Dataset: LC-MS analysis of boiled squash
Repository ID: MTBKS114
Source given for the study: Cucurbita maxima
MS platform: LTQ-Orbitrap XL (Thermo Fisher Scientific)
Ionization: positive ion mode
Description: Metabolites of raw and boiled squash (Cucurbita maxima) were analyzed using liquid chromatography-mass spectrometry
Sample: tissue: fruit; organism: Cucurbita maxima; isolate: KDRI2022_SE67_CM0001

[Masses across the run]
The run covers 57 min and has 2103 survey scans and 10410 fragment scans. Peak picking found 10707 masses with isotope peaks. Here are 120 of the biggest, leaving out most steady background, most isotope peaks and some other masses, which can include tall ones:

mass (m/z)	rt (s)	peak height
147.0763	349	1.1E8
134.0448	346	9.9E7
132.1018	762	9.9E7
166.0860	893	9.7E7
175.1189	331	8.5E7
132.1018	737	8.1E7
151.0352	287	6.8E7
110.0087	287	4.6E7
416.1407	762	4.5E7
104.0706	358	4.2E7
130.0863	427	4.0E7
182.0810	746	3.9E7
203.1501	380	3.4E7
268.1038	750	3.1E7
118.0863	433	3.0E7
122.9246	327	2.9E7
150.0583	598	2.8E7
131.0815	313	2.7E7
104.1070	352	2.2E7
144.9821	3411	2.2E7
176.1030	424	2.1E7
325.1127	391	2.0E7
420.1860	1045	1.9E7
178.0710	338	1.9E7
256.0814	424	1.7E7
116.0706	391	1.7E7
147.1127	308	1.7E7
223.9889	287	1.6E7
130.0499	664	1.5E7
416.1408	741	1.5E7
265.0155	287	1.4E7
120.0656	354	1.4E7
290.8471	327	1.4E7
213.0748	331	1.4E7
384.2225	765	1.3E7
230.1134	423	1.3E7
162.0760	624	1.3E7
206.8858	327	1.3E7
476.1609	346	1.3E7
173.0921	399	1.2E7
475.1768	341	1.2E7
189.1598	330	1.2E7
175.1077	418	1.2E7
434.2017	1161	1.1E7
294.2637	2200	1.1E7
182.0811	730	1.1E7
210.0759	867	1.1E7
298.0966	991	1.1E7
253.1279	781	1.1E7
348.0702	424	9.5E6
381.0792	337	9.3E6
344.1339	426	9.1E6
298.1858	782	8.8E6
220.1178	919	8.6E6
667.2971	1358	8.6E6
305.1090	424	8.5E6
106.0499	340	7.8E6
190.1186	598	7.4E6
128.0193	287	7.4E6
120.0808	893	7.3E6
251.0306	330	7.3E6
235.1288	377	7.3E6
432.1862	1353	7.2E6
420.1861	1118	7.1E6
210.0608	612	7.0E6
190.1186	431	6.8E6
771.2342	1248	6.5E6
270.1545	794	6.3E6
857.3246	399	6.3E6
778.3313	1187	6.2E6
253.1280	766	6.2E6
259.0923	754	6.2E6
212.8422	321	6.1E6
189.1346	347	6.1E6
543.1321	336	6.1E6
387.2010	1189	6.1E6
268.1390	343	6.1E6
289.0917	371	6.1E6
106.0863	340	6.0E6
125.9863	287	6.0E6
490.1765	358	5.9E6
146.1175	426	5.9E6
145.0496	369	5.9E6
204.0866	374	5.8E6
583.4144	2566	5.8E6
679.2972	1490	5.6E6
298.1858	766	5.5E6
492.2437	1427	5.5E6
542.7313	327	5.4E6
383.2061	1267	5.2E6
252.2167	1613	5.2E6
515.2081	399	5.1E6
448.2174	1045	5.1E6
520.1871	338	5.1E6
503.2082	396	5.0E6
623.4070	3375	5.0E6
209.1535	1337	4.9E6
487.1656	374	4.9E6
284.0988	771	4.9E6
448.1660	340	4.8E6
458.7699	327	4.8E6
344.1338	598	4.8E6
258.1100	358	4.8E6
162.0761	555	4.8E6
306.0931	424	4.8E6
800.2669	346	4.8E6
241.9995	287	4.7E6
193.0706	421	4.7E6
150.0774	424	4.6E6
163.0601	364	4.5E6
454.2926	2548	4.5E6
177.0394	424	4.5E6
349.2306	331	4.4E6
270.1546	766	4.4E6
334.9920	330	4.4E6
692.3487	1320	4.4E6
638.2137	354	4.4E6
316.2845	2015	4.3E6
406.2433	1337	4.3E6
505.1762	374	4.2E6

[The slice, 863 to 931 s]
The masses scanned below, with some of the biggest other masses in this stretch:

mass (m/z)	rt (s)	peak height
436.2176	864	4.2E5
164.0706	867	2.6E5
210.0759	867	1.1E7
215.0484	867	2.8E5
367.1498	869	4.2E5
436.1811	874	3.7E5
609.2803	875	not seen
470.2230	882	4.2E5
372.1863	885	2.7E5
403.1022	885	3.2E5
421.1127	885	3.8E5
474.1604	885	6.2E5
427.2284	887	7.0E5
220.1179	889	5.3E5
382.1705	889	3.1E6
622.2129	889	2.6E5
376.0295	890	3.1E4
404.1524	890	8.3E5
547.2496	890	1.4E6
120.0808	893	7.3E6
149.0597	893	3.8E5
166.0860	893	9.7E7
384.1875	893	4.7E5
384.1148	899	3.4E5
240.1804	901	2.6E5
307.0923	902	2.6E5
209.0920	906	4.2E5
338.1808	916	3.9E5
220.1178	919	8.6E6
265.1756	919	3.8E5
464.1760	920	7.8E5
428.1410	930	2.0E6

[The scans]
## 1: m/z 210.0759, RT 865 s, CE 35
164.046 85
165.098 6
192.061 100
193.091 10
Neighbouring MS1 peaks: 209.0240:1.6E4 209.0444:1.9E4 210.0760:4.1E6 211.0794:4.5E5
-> Best ion formula, uncertain: C10H12NO4+. This scan alone may not settle the call. Some main peaks are unassigned, so the spectrum may be mixed.

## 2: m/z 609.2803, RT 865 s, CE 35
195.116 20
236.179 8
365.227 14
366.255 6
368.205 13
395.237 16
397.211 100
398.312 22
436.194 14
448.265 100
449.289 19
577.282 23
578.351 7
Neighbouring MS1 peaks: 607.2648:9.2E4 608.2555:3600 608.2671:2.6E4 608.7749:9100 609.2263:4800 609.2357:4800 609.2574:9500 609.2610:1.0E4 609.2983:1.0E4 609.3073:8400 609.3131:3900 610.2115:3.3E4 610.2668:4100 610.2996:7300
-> [M+H]+ of C33H40N2O9; best candidate, uncertain: Reserpine, COC(=O)C1C2CC3c4[nH]c5cc(OC)ccc5c4CCN3CC2CC(OC(=O)c2cc(OC)c(OC)c(OC)c2)C1OC.
Assigned peaks:
195.116: C15H15+
368.205: C19H30NO6+
397.211: C23H29N2O4+
436.194: C22H30NO8+
448.265: C32H34NO+
Candidates for C33H40N2O9 [M+H]+, with the chance of each:
Reserpine, COC(=O)C1C2CC3c4[nH]c5cc(OC)ccc5c4CCN3CC2CC(OC(=O)c2cc(OC)c(OC)c(OC)c2)C1OC: 0.56
Methoserpidine, COC(=O)C1C2CC3c4[nH]c5ccc(OC)cc5c4CCN3CC2CC(OC(=O)c2cc(OC)c(OC)c(OC)c2)C1OC: 0.06
none of these: 0.38

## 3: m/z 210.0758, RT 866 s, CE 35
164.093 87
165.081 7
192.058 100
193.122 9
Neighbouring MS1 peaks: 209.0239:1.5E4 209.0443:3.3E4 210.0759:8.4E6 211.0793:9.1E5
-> Best ion formula, uncertain: C10H12NO4+. This scan alone may not settle the call. Some main peaks are unassigned, so the spectrum may be mixed.

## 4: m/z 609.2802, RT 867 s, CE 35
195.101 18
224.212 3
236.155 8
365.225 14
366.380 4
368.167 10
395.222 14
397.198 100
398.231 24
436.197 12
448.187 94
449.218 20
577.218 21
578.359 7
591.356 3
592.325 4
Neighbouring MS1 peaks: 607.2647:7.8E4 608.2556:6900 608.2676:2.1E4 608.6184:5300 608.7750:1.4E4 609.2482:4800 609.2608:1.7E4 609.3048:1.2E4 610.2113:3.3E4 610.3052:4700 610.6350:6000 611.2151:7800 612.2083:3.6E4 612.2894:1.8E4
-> [M+H]+ of C33H40N2O9; best candidate, uncertain: Reserpine, COC(=O)C1C2CC3c4[nH]c5cc(OC)ccc5c4CCN3CC2CC(OC(=O)c2cc(OC)c(OC)c(OC)c2)C1OC. This scan alone may not settle the call.
Assigned peaks:
195.101: C11H15O3+
395.222: C25H31O4+
398.231: C24H32NO4+
436.197: C22H30NO8+
Candidates for C33H40N2O9 [M+H]+, with the chance of each:
Reserpine, COC(=O)C1C2CC3c4[nH]c5cc(OC)ccc5c4CCN3CC2CC(OC(=O)c2cc(OC)c(OC)c(OC)c2)C1OC: 0.52
Methoserpidine, COC(=O)C1C2CC3c4[nH]c5ccc(OC)cc5c4CCN3CC2CC(OC(=O)c2cc(OC)c(OC)c(OC)c2)C1OC: 0.16
COc1ccc2c3c([nH]c2c1)C1CC2C(CC(OC(=O)c4cc(OC)c(OC)c(OC)c4)C(OC)C2OC(C)=O)CN1CC3: 0.03
none of these: 0.29

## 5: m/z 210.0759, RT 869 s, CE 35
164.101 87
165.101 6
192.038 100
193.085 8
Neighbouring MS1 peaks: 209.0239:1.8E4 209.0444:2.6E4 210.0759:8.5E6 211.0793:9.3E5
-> Best ion formula, uncertain: C10H12NO4+. This scan alone may not settle the call. Some main peaks are unassigned, so the spectrum may be mixed.

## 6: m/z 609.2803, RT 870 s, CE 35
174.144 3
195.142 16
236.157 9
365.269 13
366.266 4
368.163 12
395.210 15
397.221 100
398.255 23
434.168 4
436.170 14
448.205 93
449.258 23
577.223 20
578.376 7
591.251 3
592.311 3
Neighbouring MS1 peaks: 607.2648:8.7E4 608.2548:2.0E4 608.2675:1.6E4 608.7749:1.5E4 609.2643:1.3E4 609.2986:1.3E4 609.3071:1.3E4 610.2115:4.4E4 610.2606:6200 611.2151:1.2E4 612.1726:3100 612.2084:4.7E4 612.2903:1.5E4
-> [M+H]+ of C33H40N2O9; best candidate, uncertain: Reserpine, COC(=O)C1C2CC3c4[nH]c5cc(OC)ccc5c4CCN3CC2CC(OC(=O)c2cc(OC)c(OC)c(OC)c2)C1OC. This scan alone may not settle the call.
Assigned peaks:
368.163: C25H22NO2+
449.258: C31H33N2O+
Candidates for C33H40N2O9 [M+H]+, with the chance of each:
Reserpine, COC(=O)C1C2CC3c4[nH]c5cc(OC)ccc5c4CCN3CC2CC(OC(=O)c2cc(OC)c(OC)c(OC)c2)C1OC: 0.52
Methoserpidine, COC(=O)C1C2CC3c4[nH]c5ccc(OC)cc5c4CCN3CC2CC(OC(=O)c2cc(OC)c(OC)c(OC)c2)C1OC: 0.14
none of these: 0.34

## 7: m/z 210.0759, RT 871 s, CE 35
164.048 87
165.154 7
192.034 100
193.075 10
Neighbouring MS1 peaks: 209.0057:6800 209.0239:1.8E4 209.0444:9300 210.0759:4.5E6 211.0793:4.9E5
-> Best ion formula, uncertain: C10H12NO4+. This scan alone may not settle the call. Some main peaks are unassigned, so the spectrum may be mixed.

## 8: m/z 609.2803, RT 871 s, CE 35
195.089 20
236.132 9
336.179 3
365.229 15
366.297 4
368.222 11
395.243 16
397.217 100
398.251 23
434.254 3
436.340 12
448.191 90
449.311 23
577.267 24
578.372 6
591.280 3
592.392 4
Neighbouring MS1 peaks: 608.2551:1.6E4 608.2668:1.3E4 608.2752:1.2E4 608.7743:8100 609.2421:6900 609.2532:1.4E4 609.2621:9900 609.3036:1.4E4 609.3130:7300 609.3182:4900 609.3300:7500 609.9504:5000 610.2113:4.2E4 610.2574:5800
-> [M+H]+ of C33H40N2O9; best candidate, uncertain: Reserpine, COC(=O)C1C2CC3c4[nH]c5cc(OC)ccc5c4CCN3CC2CC(OC(=O)c2cc(OC)c(OC)c(OC)c2)C1OC.
Assigned peaks:
368.222: C23H30NO3+
395.243: C22H35O6+
448.191: C30H26NO3+
Candidates for C33H40N2O9 [M+H]+, with the chance of each:
Reserpine, COC(=O)C1C2CC3c4[nH]c5cc(OC)ccc5c4CCN3CC2CC(OC(=O)c2cc(OC)c(OC)c(OC)c2)C1OC: 0.56
Methoserpidine, COC(=O)C1C2CC3c4[nH]c5ccc(OC)cc5c4CCN3CC2CC(OC(=O)c2cc(OC)c(OC)c(OC)c2)C1OC: 0.19
none of these: 0.25

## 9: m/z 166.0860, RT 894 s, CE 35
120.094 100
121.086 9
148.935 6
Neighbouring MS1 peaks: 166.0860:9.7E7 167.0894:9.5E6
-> Best ion formula, uncertain: C9H12NO2+. This scan alone may not settle the call.

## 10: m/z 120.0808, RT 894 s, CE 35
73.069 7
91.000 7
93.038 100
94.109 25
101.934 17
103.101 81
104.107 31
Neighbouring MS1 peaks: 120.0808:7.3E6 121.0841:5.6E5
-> Ion formula C8H10N+; adduct and structure open. Possibly formed in the source. Some main peaks are unassigned, so the spectrum may be mixed.

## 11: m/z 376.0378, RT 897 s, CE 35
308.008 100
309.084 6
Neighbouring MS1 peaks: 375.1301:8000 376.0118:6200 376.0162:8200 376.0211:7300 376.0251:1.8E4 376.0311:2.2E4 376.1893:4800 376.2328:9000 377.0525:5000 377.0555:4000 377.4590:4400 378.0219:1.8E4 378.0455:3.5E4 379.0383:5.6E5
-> Ion formula C15H17Cl3N3O2+; adduct and structure open. Some main peaks are unassigned, so the spectrum may be mixed.

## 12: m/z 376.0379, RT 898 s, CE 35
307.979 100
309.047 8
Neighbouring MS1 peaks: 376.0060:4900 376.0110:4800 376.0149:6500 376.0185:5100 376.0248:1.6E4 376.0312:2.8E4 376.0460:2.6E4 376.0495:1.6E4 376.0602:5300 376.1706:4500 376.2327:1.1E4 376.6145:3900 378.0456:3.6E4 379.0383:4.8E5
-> Ion formula C15H17Cl3N3O2+; adduct and structure open. This scan alone may not settle the call.

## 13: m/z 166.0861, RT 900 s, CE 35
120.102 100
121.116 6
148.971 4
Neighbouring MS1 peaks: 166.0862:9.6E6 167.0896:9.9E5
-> Ion formula C9H12NO2+; adduct and structure open. This scan alone may not settle the call. Some main peaks are unassigned, so the spectrum may be mixed.

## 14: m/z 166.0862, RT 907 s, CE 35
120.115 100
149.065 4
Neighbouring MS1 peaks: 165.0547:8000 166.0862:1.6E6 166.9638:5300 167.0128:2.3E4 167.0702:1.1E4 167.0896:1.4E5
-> Best ion formula, uncertain: C9H12NO2+. This scan alone may not settle the call. Some main peaks are unassigned, so the spectrum may be mixed.

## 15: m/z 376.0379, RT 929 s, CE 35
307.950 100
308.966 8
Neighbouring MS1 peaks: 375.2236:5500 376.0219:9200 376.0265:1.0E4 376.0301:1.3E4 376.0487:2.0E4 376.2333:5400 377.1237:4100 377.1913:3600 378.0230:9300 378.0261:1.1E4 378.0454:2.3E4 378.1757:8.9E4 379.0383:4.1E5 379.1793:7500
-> Best ion formula, uncertain: C15H17Cl3N3O2+. Some main peaks are unassigned, so the spectrum may be mixed.

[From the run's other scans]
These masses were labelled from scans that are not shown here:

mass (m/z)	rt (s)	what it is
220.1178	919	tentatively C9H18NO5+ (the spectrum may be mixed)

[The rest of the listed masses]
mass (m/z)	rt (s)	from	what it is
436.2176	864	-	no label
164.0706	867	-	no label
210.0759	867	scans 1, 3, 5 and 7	tentatively C10H12NO4+ (the spectrum may be mixed)
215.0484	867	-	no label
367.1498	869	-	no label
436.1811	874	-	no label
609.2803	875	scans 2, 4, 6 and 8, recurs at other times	tentatively Reserpine, C33H40N2O9 [M+H]+, often an added standard (not in the survey scan, so doubtful) (perhaps background, or a peak's tail)
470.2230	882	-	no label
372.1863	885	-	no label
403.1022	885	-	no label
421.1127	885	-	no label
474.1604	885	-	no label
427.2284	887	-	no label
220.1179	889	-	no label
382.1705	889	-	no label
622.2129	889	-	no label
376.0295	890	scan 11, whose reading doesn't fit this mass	no label
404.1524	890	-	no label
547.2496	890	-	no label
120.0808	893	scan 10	probably C8H10N+ (the spectrum may be mixed)
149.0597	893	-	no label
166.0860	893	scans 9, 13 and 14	tentatively C9H12NO2+
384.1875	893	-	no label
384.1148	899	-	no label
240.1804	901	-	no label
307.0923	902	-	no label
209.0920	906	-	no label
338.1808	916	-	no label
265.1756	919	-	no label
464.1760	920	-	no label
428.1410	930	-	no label